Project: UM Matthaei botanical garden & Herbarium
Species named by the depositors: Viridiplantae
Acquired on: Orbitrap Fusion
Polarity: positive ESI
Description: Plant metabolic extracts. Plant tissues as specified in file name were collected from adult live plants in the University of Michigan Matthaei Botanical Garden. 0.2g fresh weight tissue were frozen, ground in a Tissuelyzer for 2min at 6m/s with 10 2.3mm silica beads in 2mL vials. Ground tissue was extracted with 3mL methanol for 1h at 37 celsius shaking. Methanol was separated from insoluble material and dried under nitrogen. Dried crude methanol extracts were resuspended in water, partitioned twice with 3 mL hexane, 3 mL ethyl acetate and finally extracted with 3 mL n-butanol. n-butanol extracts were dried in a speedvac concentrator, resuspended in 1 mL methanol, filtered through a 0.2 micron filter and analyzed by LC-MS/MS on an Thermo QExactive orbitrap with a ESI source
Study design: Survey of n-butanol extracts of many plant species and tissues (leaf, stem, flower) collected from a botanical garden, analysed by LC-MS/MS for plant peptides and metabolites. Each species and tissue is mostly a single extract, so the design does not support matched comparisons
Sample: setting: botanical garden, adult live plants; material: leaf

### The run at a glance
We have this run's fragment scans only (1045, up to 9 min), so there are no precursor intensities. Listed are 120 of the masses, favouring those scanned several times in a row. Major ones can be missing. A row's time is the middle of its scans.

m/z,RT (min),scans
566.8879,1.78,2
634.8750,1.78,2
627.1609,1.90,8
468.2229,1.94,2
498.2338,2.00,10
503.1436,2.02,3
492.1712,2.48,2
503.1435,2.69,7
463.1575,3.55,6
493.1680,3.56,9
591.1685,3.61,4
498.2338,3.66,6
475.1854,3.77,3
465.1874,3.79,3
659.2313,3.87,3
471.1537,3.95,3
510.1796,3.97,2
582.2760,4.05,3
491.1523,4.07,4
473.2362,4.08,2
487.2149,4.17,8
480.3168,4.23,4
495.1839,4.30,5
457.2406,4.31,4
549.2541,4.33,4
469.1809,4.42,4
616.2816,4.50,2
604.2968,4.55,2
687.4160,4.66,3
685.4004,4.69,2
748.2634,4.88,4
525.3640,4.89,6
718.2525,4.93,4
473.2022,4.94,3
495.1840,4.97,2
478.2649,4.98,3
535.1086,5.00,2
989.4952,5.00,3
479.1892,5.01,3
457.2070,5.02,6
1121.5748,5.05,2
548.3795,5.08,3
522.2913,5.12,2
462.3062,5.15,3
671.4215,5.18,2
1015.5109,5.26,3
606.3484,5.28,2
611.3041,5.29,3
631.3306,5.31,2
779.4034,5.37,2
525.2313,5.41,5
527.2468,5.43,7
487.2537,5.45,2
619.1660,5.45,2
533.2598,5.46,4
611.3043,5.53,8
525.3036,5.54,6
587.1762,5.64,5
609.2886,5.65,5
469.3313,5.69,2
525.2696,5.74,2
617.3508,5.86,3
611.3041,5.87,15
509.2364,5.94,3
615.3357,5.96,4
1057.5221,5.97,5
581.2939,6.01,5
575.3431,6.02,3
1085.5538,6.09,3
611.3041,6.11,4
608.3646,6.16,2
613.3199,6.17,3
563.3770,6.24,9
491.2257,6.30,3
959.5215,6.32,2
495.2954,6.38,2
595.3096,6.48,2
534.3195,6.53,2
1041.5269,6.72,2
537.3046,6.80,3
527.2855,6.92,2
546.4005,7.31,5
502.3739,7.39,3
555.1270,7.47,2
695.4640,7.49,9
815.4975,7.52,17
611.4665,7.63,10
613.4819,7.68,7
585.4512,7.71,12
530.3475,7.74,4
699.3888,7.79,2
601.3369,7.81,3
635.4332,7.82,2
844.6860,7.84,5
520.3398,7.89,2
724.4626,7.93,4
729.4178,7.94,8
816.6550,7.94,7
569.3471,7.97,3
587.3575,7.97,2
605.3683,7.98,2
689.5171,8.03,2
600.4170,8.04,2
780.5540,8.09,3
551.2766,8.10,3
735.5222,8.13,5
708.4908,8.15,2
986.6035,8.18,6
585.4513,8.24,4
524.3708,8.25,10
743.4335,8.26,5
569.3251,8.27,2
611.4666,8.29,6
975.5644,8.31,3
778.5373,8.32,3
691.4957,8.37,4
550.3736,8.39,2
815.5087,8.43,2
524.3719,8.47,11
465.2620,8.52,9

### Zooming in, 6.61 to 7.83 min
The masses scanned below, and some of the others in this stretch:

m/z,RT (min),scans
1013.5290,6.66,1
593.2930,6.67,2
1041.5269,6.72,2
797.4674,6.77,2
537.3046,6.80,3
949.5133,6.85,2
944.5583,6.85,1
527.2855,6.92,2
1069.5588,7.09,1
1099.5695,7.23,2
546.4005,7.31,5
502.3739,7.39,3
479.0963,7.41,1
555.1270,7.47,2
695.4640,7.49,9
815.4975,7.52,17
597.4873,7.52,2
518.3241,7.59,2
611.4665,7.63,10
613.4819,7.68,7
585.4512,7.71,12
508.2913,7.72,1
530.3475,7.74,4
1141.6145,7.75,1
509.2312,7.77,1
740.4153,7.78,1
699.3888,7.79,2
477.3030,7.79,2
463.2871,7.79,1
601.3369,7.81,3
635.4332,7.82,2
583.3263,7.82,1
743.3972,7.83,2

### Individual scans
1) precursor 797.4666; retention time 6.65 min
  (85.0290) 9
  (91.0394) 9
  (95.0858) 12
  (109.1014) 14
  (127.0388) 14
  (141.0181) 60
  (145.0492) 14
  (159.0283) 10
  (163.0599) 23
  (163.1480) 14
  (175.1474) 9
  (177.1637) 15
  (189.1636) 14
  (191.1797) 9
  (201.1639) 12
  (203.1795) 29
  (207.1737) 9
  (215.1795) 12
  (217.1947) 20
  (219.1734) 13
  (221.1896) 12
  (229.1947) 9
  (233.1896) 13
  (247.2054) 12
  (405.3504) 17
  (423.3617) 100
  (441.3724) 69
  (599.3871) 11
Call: The ion is C42H69O14+.
Peaks:
- 85.0290: C4H5O2+
- 91.0394: C3H7O3+
- 95.0858: C7H11+
- 109.1014: C8H13+
- 127.0388: C6H7O3+
- 141.0181: C6H5O4+
- 145.0492: C6H9O4+
- 163.0599: C6H11O5+
- 163.1480: C12H19+
- 177.1637: C13H21+
- 189.1636: C14H21+
- 191.1797: C14H23+
- 201.1639: C15H21+
- 203.1795: C15H23+
- 215.1795: C16H23+
- 247.2054: C17H27O+
- 441.3724: C30H49O2+

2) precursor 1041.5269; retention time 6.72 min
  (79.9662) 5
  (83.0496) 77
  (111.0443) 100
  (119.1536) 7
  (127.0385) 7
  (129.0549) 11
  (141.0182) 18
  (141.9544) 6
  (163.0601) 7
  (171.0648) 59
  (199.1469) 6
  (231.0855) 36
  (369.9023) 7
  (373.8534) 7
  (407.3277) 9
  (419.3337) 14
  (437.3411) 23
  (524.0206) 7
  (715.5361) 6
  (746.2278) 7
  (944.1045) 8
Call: The ion is C52H81O21+.
Peaks:
- 83.0496: C5H7O+
- 111.0443: C6H7O2+
- 129.0549: C6H9O3+
- 141.0182: C6H5O4+
- 163.0601: C6H11O5+
- 419.3337: C30H43O+
- 437.3411: C30H45O2+

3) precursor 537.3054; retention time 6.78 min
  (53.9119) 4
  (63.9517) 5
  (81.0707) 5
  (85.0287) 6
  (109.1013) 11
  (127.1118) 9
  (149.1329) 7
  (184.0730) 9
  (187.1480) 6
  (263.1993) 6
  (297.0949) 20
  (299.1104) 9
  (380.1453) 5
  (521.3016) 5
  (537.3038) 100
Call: Fragments with one fitting formula: 149.1329 C11H17+, 109.1013 C8H13+, 85.0287 C4H5O2+, 81.0707 C6H9+. Candidate ion formulas, none certain: C27H46NaO9+, score 0.09. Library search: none.

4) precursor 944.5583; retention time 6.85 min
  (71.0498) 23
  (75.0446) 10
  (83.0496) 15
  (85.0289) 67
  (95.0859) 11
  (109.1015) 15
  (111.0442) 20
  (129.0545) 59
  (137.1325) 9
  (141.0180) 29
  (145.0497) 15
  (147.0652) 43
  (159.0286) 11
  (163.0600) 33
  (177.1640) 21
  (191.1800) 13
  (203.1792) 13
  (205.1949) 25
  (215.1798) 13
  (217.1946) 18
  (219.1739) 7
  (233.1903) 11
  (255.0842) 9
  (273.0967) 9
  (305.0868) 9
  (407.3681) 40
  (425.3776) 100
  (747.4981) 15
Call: Level 3: C48H78O17 | [M+NH4]+ | C12(C)CCC(OC3OC(C(=O)O)C(O)C(O)C3OC3OC(CO)C(O)C(O)C3OC3OC(C)C(O)C(O)C3O)C(C)(C)C1CCC1(C)C2CC=C2C3CC(C)(C)CC(O)C3(C)CCC21C or isomer.
Peaks:
- 71.0498: C4H7O+
- 85.0289: C4H5O2+
- 109.1015: C8H13+
- 111.0442: C6H7O2+
- 129.0545: C6H9O3+
- 141.0180: C6H5O4+
- 145.0497: C6H9O4+
- 147.0652: C6H11O4+
- 159.0286: C6H7O5+
- 163.0600: C6H11O5+
- 177.1640: C13H21+
- 191.1800: C14H23+
- 205.1949: C15H25+
- 215.1798: C16H23+
- 233.1903: C16H25O+
- 273.0967: C12H17O7+
- 305.0868: C12H17O9+
- 407.3681: C30H47+
- 425.3776: C30H49O+

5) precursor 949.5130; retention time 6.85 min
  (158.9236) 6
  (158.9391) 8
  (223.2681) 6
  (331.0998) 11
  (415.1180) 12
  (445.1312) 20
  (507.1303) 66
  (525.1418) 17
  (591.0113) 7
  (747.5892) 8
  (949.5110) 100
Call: Elutes with scan 4, and the two masses fit one molecule, C48H78O17, as [M+NH4]+ there and [M+Na]+ here. From this scan alone: Formula: undetermined. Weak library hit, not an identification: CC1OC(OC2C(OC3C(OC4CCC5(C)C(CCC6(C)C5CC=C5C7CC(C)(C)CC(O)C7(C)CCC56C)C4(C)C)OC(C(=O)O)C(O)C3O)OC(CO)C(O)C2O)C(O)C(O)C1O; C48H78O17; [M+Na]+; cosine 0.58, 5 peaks.

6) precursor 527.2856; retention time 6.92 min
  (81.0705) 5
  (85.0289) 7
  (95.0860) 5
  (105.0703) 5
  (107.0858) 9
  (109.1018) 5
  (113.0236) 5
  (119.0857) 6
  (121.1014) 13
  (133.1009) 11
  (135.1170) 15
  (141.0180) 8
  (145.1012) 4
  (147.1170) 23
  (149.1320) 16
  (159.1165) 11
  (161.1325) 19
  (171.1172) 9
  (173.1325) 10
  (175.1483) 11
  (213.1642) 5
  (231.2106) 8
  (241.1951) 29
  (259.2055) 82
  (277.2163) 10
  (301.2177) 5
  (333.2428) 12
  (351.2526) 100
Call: The ion is C27H43O10+.
Peaks:
- 81.0705: C6H9+
- 85.0289: C4H5O2+
- 95.0860: C7H11+
- 105.0703: C8H9+
- 107.0858: C8H11+
- 109.1018: C8H13+
- 113.0236: C5H5O3+
- 119.0857: C9H11+
- 121.1014: C9H13+
- 133.1009: C10H13+
- 135.1170: C10H15+
- 141.0180: C6H5O4+
- 145.1012: C11H13+
- 147.1170: C11H15+
- 161.1325: C12H17+
- 171.1172: C13H15+
- 173.1325: C13H17+
- 175.1483: C13H19+
- 213.1642: C16H21+
- 231.2106: C17H27+
- 241.1951: C18H25+
- 259.2055: C18H27O+
- 277.2163: C18H29O2+
- 301.2177: C20H29O2+
- 333.2428: C21H33O3+ (C6H10O7 lost)

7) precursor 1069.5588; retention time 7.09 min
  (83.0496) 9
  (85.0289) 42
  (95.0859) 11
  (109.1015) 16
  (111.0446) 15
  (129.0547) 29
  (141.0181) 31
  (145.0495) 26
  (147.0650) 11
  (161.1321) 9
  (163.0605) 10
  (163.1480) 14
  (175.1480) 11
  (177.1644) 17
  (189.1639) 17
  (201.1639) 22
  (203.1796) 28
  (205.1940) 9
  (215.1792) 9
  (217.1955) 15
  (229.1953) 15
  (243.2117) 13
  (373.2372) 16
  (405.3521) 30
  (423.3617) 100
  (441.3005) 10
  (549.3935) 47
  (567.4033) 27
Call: The ion is C54H85O21+.
Peaks:
- 83.0496: C5H7O+
- 85.0289: C4H5O2+
- 95.0859: C7H11+
- 109.1015: C8H13+
- 111.0446: C6H7O2+
- 129.0547: C6H9O3+
- 141.0181: C6H5O4+
- 145.0495: C6H9O4+
- 147.0650: C6H11O4+
- 163.0605: C6H11O5+
- 163.1480: C12H19+
- 175.1480: C13H19+
- 177.1644: C13H21+
- 189.1639: C14H21+
- 201.1639: C15H21+
- 203.1796: C15H23+
- 217.1955: C16H25+
- 229.1953: C17H25+
- 243.2117: C18H27+
- 373.2372: C23H33O4+
- 405.3521: C30H45+
- 441.3005: C28H41O4+

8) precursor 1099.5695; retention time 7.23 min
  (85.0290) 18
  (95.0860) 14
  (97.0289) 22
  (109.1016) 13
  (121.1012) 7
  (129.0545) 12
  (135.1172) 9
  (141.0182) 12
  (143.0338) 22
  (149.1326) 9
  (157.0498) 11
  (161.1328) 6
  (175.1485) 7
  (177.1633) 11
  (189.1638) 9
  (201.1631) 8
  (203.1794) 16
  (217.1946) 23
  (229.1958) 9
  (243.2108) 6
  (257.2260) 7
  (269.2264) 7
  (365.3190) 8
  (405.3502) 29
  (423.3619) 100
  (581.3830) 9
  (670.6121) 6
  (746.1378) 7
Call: Best ion formula, uncertain: C55H87O22+.
Peaks:
- 85.0290: C4H5O2+
- 95.0860: C7H11+
- 97.0289: C5H5O2+
- 109.1016: C8H13+
- 121.1012: C9H13+
- 129.0545: C6H9O3+
- 135.1172: C10H15+
- 141.0182: C6H5O4+
- 143.0338: C6H7O4+
- 149.1326: C11H17+
- 157.0498: C7H9O4+
- 161.1328: C12H17+
- 175.1485: C13H19+
- 189.1638: C14H21+
- 203.1794: C15H23+
- 229.1958: C17H25+
- 243.2108: C18H27+
- 269.2264: C20H29+
- 423.3619: C30H47O+

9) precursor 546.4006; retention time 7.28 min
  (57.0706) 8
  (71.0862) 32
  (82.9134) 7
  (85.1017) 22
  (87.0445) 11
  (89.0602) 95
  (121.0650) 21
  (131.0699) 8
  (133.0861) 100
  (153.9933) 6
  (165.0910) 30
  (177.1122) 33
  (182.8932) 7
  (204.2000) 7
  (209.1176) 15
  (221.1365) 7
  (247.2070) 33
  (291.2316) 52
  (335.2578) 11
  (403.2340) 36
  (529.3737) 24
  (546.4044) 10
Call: [M+NH4]+ of C29H52O8; a weak lead is CCCCCCCCCc1ccc(OCCOCCOCCOCCOCCOCCOCCO)cc1 or something close to it.
Peaks:
- 57.0706: C4H9+
- 71.0862: C5H11+
- 85.1017: C6H13+
- 87.0445: C4H7O2+
- 121.0650: C8H9O+
- 131.0699: C6H11O3+
- 165.0910: C10H13O2+
- 209.1176: C12H17O3+
- 247.2070: C17H27O+
- 403.2340: C20H35O8+ (C9H21N lost)
- 529.3737: C29H53O8+ (NH3 lost)
- 546.4044: C29H56NO8+ precursor
Structure candidates for C29H52O8 [M+NH4]+, most likely first:
- CCCCCCCCCc1ccc(OCCOCCOCCOCCOCCOCCOCCO)cc1 (0.22)
- CCCCCCC(C)(C)c1ccc(OCCOCCOCCOCCOCCOCCOCCO)cc1 (0.18)
- none of these (0.60)

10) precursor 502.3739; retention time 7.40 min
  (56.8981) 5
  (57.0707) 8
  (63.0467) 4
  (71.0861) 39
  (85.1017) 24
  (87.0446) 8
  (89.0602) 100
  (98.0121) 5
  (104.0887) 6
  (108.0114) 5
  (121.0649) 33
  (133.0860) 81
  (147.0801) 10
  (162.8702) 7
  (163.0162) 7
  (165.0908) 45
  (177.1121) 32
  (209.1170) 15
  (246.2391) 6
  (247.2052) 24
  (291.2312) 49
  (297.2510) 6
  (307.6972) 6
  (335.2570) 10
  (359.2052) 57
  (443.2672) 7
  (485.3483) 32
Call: Ion C27H52NO7+, likely [M+NH4]+ of C27H48O7; structure open. Likely class: Benzene and substituted derivatives.
Peaks:
- 57.0707: C4H9+
- 71.0861: C5H11+
- 85.1017: C6H13+
- 87.0446: C4H7O2+
- 121.0649: C8H9O+
- 165.0908: C10H13O2+
- 485.3483: C27H49O7+ (NH3 lost)
Structure candidates for C27H48O7 [M+NH4]+, most likely first:
- CCCCCCC(C)(C)c1ccc(OCCOCCOCCOCCOCCOCCO)cc1 (0.21)
- CCCCCCCCCc1ccc(OCCOCCOCCOCCOCCOCCO)cc1 (0.14)
- none of these (0.65)

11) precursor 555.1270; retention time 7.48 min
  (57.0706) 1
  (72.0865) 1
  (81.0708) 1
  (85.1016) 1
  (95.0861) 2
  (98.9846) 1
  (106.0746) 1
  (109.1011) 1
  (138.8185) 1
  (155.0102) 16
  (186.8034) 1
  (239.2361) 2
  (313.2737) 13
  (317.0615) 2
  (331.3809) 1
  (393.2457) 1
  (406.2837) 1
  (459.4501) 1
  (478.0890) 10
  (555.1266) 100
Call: Fragments with one fitting formula: 109.1011 C8H13+, 95.0861 C7H11+, 85.1016 C6H13+, 81.0708 C6H9+, 57.0706 C4H9+. Formula: undetermined. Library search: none.

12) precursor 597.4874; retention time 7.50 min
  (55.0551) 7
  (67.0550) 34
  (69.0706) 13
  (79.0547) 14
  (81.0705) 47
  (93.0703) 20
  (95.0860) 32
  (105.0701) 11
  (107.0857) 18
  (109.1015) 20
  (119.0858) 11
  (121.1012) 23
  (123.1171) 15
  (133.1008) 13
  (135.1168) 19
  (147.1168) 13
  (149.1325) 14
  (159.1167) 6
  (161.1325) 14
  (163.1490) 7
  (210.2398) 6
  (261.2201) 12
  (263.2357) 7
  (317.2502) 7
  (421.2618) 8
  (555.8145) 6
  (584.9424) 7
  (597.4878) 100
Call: Best ion formula, uncertain: C39H65O4+.
Peaks:
- 55.0551: C4H7+
- 67.0550: C5H7+
- 69.0706: C5H9+
- 79.0547: C6H7+
- 81.0705: C6H9+
- 93.0703: C7H9+
- 95.0860: C7H11+
- 105.0701: C8H9+
- 107.0857: C8H11+
- 109.1015: C8H13+
- 119.0858: C9H11+
- 121.1012: C9H13+
- 123.1171: C9H15+
- 133.1008: C10H13+
- 135.1168: C10H15+
- 147.1168: C11H15+
- 149.1325: C11H17+
- 159.1167: C12H15+
- 161.1325: C12H17+
- 163.1490: C12H19+
- 317.2502: C21H33O2+
- 597.4878: C39H65O4+ precursor

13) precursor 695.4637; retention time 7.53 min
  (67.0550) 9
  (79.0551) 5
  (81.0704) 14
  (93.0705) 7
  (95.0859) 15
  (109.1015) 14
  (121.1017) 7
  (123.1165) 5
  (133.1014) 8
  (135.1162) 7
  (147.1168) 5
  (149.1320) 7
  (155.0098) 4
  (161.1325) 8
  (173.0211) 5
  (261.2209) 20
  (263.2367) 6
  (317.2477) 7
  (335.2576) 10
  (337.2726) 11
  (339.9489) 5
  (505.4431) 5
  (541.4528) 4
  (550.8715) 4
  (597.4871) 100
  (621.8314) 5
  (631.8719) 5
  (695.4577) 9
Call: The ion is C39H68O8P+.

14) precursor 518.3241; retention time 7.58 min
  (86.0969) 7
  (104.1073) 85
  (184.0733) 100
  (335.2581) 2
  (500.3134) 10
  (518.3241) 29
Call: The ion is C24H50NNaO7P+. Likely class: Glycerophospholipids. Another ion of the same compound would help confirm this.
Peaks:
- 86.0969: C5H12N+
- 104.1073: C5H14NO+
- 500.3134: C24H48NNaO6P+ (H2O lost)
- 518.3241: C24H50NNaO7P+ precursor

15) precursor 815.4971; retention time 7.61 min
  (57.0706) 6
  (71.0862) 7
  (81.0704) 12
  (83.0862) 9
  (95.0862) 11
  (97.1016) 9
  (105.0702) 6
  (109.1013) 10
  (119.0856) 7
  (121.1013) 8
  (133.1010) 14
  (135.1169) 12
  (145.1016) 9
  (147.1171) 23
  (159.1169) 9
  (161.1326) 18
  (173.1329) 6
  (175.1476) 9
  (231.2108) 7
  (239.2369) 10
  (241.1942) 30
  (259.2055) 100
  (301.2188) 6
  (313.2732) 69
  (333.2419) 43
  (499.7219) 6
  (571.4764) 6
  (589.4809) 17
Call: Fragments with one fitting formula: 173.1329 C13H17+, 161.1326 C12H17+, 159.1169 C12H15+, 147.1171 C11H15+, 145.1016 C11H13+, 135.1169 C10H15+, 133.1010 C10H13+, 121.1013 C9H13+, 119.0856 C9H11+, 109.1013 C8H13+, 105.0702 C8H9+, 97.1016 C7H13+, 95.0862 C7H11+, 83.0862 C6H11+, 81.0704 C6H9+, 71.0862 C5H11+, 57.0706 C4H9+. Formula: undetermined. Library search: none.

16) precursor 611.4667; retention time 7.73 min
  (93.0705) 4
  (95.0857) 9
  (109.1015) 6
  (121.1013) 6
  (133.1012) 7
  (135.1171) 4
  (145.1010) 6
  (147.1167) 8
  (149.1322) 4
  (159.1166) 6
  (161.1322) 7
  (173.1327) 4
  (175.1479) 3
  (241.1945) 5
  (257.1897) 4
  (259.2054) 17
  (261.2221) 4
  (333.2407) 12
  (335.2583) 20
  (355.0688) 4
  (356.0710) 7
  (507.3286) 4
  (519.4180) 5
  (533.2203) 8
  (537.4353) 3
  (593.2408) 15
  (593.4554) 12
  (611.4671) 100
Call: Ion C39H63O5+, likely [M+H]+ of C39H62O5; structure open. This scan alone may not settle the call.
Peaks:
- 93.0705: C7H9+
- 95.0857: C7H11+
- 109.1015: C8H13+
- 121.1013: C9H13+
- 133.1012: C10H13+
- 135.1171: C10H15+
- 145.1010: C11H13+
- 147.1167: C11H15+
- 149.1322: C11H17+
- 159.1166: C12H15+
- 173.1327: C13H17+
- 175.1479: C13H19+
- 261.2221: C18H29O+
- 335.2583: C21H35O3+
- 537.4353: C36H57O3+ (C3H6O2 lost)
- 611.4671: C39H63O5+ precursor

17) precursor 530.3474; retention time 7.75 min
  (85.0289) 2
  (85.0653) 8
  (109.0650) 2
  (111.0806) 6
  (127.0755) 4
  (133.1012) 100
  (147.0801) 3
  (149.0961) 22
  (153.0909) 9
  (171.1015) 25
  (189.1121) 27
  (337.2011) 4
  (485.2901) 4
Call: Ion C31H48NO6+, likely [M+NH4]+ of C31H44O6; structure open.
Peaks:
- 85.0653: C5H9O+
- 111.0806: C7H11O+
- 133.1012: C10H13+
- 149.0961: C10H13O+
- 153.0909: C9H13O2+
- 171.1015: C9H15O3+
- 189.1121: C9H17O4+

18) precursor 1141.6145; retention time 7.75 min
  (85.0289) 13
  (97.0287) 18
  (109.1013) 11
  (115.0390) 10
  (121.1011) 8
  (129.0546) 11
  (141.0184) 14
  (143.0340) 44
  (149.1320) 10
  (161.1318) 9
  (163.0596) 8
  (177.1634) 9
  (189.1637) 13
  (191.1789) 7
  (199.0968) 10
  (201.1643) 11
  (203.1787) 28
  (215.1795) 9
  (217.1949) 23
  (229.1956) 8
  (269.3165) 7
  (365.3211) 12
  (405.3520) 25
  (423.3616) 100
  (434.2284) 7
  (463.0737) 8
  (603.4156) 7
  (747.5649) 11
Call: The ion is C58H93O22+.
Peaks:
- 85.0289: C4H5O2+
- 97.0287: C5H5O2+
- 109.1013: C8H13+
- 115.0390: C5H7O3+
- 121.1011: C9H13+
- 129.0546: C6H9O3+
- 141.0184: C6H5O4+
- 143.0340: C6H7O4+
- 189.1637: C14H21+
- 199.0968: C10H15O4+
- 201.1643: C15H21+
- 215.1795: C16H23+
- 217.1949: C16H25+
- 229.1956: C17H25+
- 365.3211: C27H41+
- 405.3520: C30H45+
- 463.0737: C17H19O15+
- 747.5649: C41H79O11+

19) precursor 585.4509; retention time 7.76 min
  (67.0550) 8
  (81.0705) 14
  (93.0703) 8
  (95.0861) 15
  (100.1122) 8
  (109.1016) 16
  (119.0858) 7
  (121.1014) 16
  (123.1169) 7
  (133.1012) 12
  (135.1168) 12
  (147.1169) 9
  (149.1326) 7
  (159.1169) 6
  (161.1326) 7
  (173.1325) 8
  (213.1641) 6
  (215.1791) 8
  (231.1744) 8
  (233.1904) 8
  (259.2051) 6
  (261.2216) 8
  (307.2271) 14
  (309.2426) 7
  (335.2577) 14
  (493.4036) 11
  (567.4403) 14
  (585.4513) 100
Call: Best ion formula, uncertain: C37H61O5+.
Peaks:
- 67.0550: C5H7+
- 81.0705: C6H9+
- 93.0703: C7H9+
- 95.0861: C7H11+
- 109.1016: C8H13+
- 119.0858: C9H11+
- 121.1014: C9H13+
- 123.1169: C9H15+
- 133.1012: C10H13+
- 135.1168: C10H15+
- 147.1169: C11H15+
- 149.1326: C11H17+
- 159.1169: C12H15+
- 161.1326: C12H17+
- 173.1325: C13H17+
- 213.1641: C16H21+
- 231.1744: C16H23O+
- 233.1904: C16H25O+
- 261.2216: C18H29O+
- 307.2271: C19H31O3+
- 309.2426: C19H33O3+
- 493.4036: C34H53O2+ (C3H8O3 lost)
- 567.4403: C37H59O4+ (H2O lost)
- 585.4513: C37H61O5+ precursor

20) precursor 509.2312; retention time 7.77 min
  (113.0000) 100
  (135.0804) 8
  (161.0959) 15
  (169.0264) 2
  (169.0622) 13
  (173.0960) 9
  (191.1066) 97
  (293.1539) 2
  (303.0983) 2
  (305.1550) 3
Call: Best ion formula, uncertain: C26H38O8P+.
Peaks:
- 113.0000: CH6O4P+
- 135.0804: C9H11O+
- 161.0959: C11H13O+
- 169.0622: C5H14O4P+
- 173.0960: C12H13O+
- 191.1066: C12H15O2+

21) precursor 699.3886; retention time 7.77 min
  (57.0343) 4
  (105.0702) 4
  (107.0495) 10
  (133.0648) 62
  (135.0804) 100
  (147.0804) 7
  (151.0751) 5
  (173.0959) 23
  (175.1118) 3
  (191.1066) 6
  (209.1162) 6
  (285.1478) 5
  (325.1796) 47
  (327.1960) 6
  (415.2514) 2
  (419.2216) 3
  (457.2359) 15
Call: [M+H]+ of C43H54O8; a weak lead is CCCCOCC(O)COc1ccc(C(C)(C)c2ccc(OCC(O)COc3ccc(C(C)(C)c4ccc(OCC5CO5)cc4)cc3)cc2)cc1 or something close to it.
Peaks:
- 105.0702: C8H9+
- 107.0495: C7H7O+
- 133.0648: C9H9O+
- 135.0804: C9H11O+
- 147.0804: C10H11O+
- 151.0751: C9H11O2+
- 173.0959: C12H13O+
- 191.1066: C12H15O2+
- 325.1796: C21H25O3+
- 327.1960: C21H27O3+
Structure candidates for C43H54O8 [M+H]+, most likely first:
- CCCCOCC(O)COc1ccc(C(C)(C)c2ccc(OCC(O)COc3ccc(C(C)(C)c4ccc(OCC5CO5)cc4)cc3)cc2)cc1 (0.40)
- CC(C)COCC(O)COc1ccc(C(C)(C)c2ccc(OCC(O)COc3ccc(C(C)(C)c4ccc(OCC5CO5)cc4)cc3)cc2)cc1 (0.12)
- none of these (0.48)

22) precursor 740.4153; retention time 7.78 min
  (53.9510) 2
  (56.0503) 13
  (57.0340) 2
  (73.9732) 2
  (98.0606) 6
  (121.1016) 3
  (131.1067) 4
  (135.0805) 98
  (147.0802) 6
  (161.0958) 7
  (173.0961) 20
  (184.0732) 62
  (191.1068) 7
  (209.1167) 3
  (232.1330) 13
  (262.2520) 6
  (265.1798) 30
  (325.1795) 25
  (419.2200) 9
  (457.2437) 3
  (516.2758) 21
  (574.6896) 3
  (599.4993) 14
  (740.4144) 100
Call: Fragments with one fitting formula: 98.0606 C5H8NO+, 56.0503 C3H6N+. Formula: undetermined. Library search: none.

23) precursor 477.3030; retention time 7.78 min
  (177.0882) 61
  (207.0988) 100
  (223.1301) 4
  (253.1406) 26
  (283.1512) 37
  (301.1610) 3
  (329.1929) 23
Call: Formula: undetermined. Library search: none.

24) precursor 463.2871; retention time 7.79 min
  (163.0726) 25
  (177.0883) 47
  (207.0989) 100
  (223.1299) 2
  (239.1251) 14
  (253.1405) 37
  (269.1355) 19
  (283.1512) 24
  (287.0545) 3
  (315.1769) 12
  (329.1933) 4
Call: Best ion formula, uncertain: C19H39N6O7+.
Peaks:
- 253.1405: C9H21N2O6+
- 269.1355: C9H21N2O7+ (C10H18N4 lost)
- 283.1512: C10H23N2O7+ (C9H16N4 lost)
- 329.1933: C13H25N6O4+ (C6H14O3 lost)

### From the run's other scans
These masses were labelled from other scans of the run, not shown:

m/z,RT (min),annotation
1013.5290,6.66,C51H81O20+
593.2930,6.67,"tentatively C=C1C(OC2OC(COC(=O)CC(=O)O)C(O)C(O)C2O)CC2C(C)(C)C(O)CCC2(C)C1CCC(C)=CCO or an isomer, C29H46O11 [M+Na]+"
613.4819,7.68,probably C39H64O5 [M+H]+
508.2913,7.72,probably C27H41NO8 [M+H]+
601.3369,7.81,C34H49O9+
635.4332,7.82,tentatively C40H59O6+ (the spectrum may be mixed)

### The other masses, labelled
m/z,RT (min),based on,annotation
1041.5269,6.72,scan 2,C52H81O21+
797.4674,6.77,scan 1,C42H69O14+
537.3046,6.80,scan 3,unknown
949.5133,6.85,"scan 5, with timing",probably [M+Na]+ of the molecule that gives 944.5583 (C48H78O17)
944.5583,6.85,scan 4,"tentatively CC1OC(OC2C(OC3C(OC4CCC5(C)C(CCC6(C)C5CC=C5C7CC(C)(C)CC(O)C7(C)CCC56C)C4(C)C)OC(C(=O)O)C(O)C3O)OC(CO)C(O)C2O)C(O)C(O)C1O or an isomer, C48H78O17 [M+NH4]+"
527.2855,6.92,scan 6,C27H43O10+
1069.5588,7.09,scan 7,C54H85O21+
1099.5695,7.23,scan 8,tentatively C55H87O22+
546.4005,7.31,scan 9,"tentatively CCCCCCCCCc1ccc(OCCOCCOCCOCCOCCOCCOCCO)cc1 or an isomer, C29H52O8 [M+NH4]+, usually a lab contaminant"
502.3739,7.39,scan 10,probably C27H48O7 [M+NH4]+
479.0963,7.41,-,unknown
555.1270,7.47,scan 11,unknown
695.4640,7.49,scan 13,probably C39H68O8P+
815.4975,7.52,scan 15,unknown
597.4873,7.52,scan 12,tentatively C39H65O4+
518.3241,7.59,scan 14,probably C24H50NNaO7P+
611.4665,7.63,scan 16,probably C39H62O5 [M+H]+
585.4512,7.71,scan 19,tentatively C37H61O5+
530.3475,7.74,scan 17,probably C31H44O6 [M+NH4]+
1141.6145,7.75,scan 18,C58H93O22+
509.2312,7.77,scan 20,tentatively C26H38O8P+
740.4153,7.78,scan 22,unknown
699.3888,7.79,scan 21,"tentatively CCCCOCC(O)COc1ccc(C(C)(C)c2ccc(OCC(O)COc3ccc(C(C)(C)c4ccc(OCC5CO5)cc4)cc3)cc2)cc1 or an isomer, C43H54O8 [M+H]+"
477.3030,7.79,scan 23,unknown
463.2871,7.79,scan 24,tentatively C19H39N6O7+
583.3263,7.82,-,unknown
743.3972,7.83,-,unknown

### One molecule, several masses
- At 6.85 min, 2 masses probably come from one molecule, tentatively CC1OC(OC2C(OC3C(OC4CCC5(C)C(CCC6(C)C5CC=C5C7CC(C)(C)CC(O)C7(C)CCC56C)C4(C)C)OC(C(=O)O)C(O)C3O)OC(CO)C(O)C2O)C(O)C(O)C1O or an isomer (C48H78O17): 944.5583 [M+NH4]+ and 949.5133 [M+Na]+.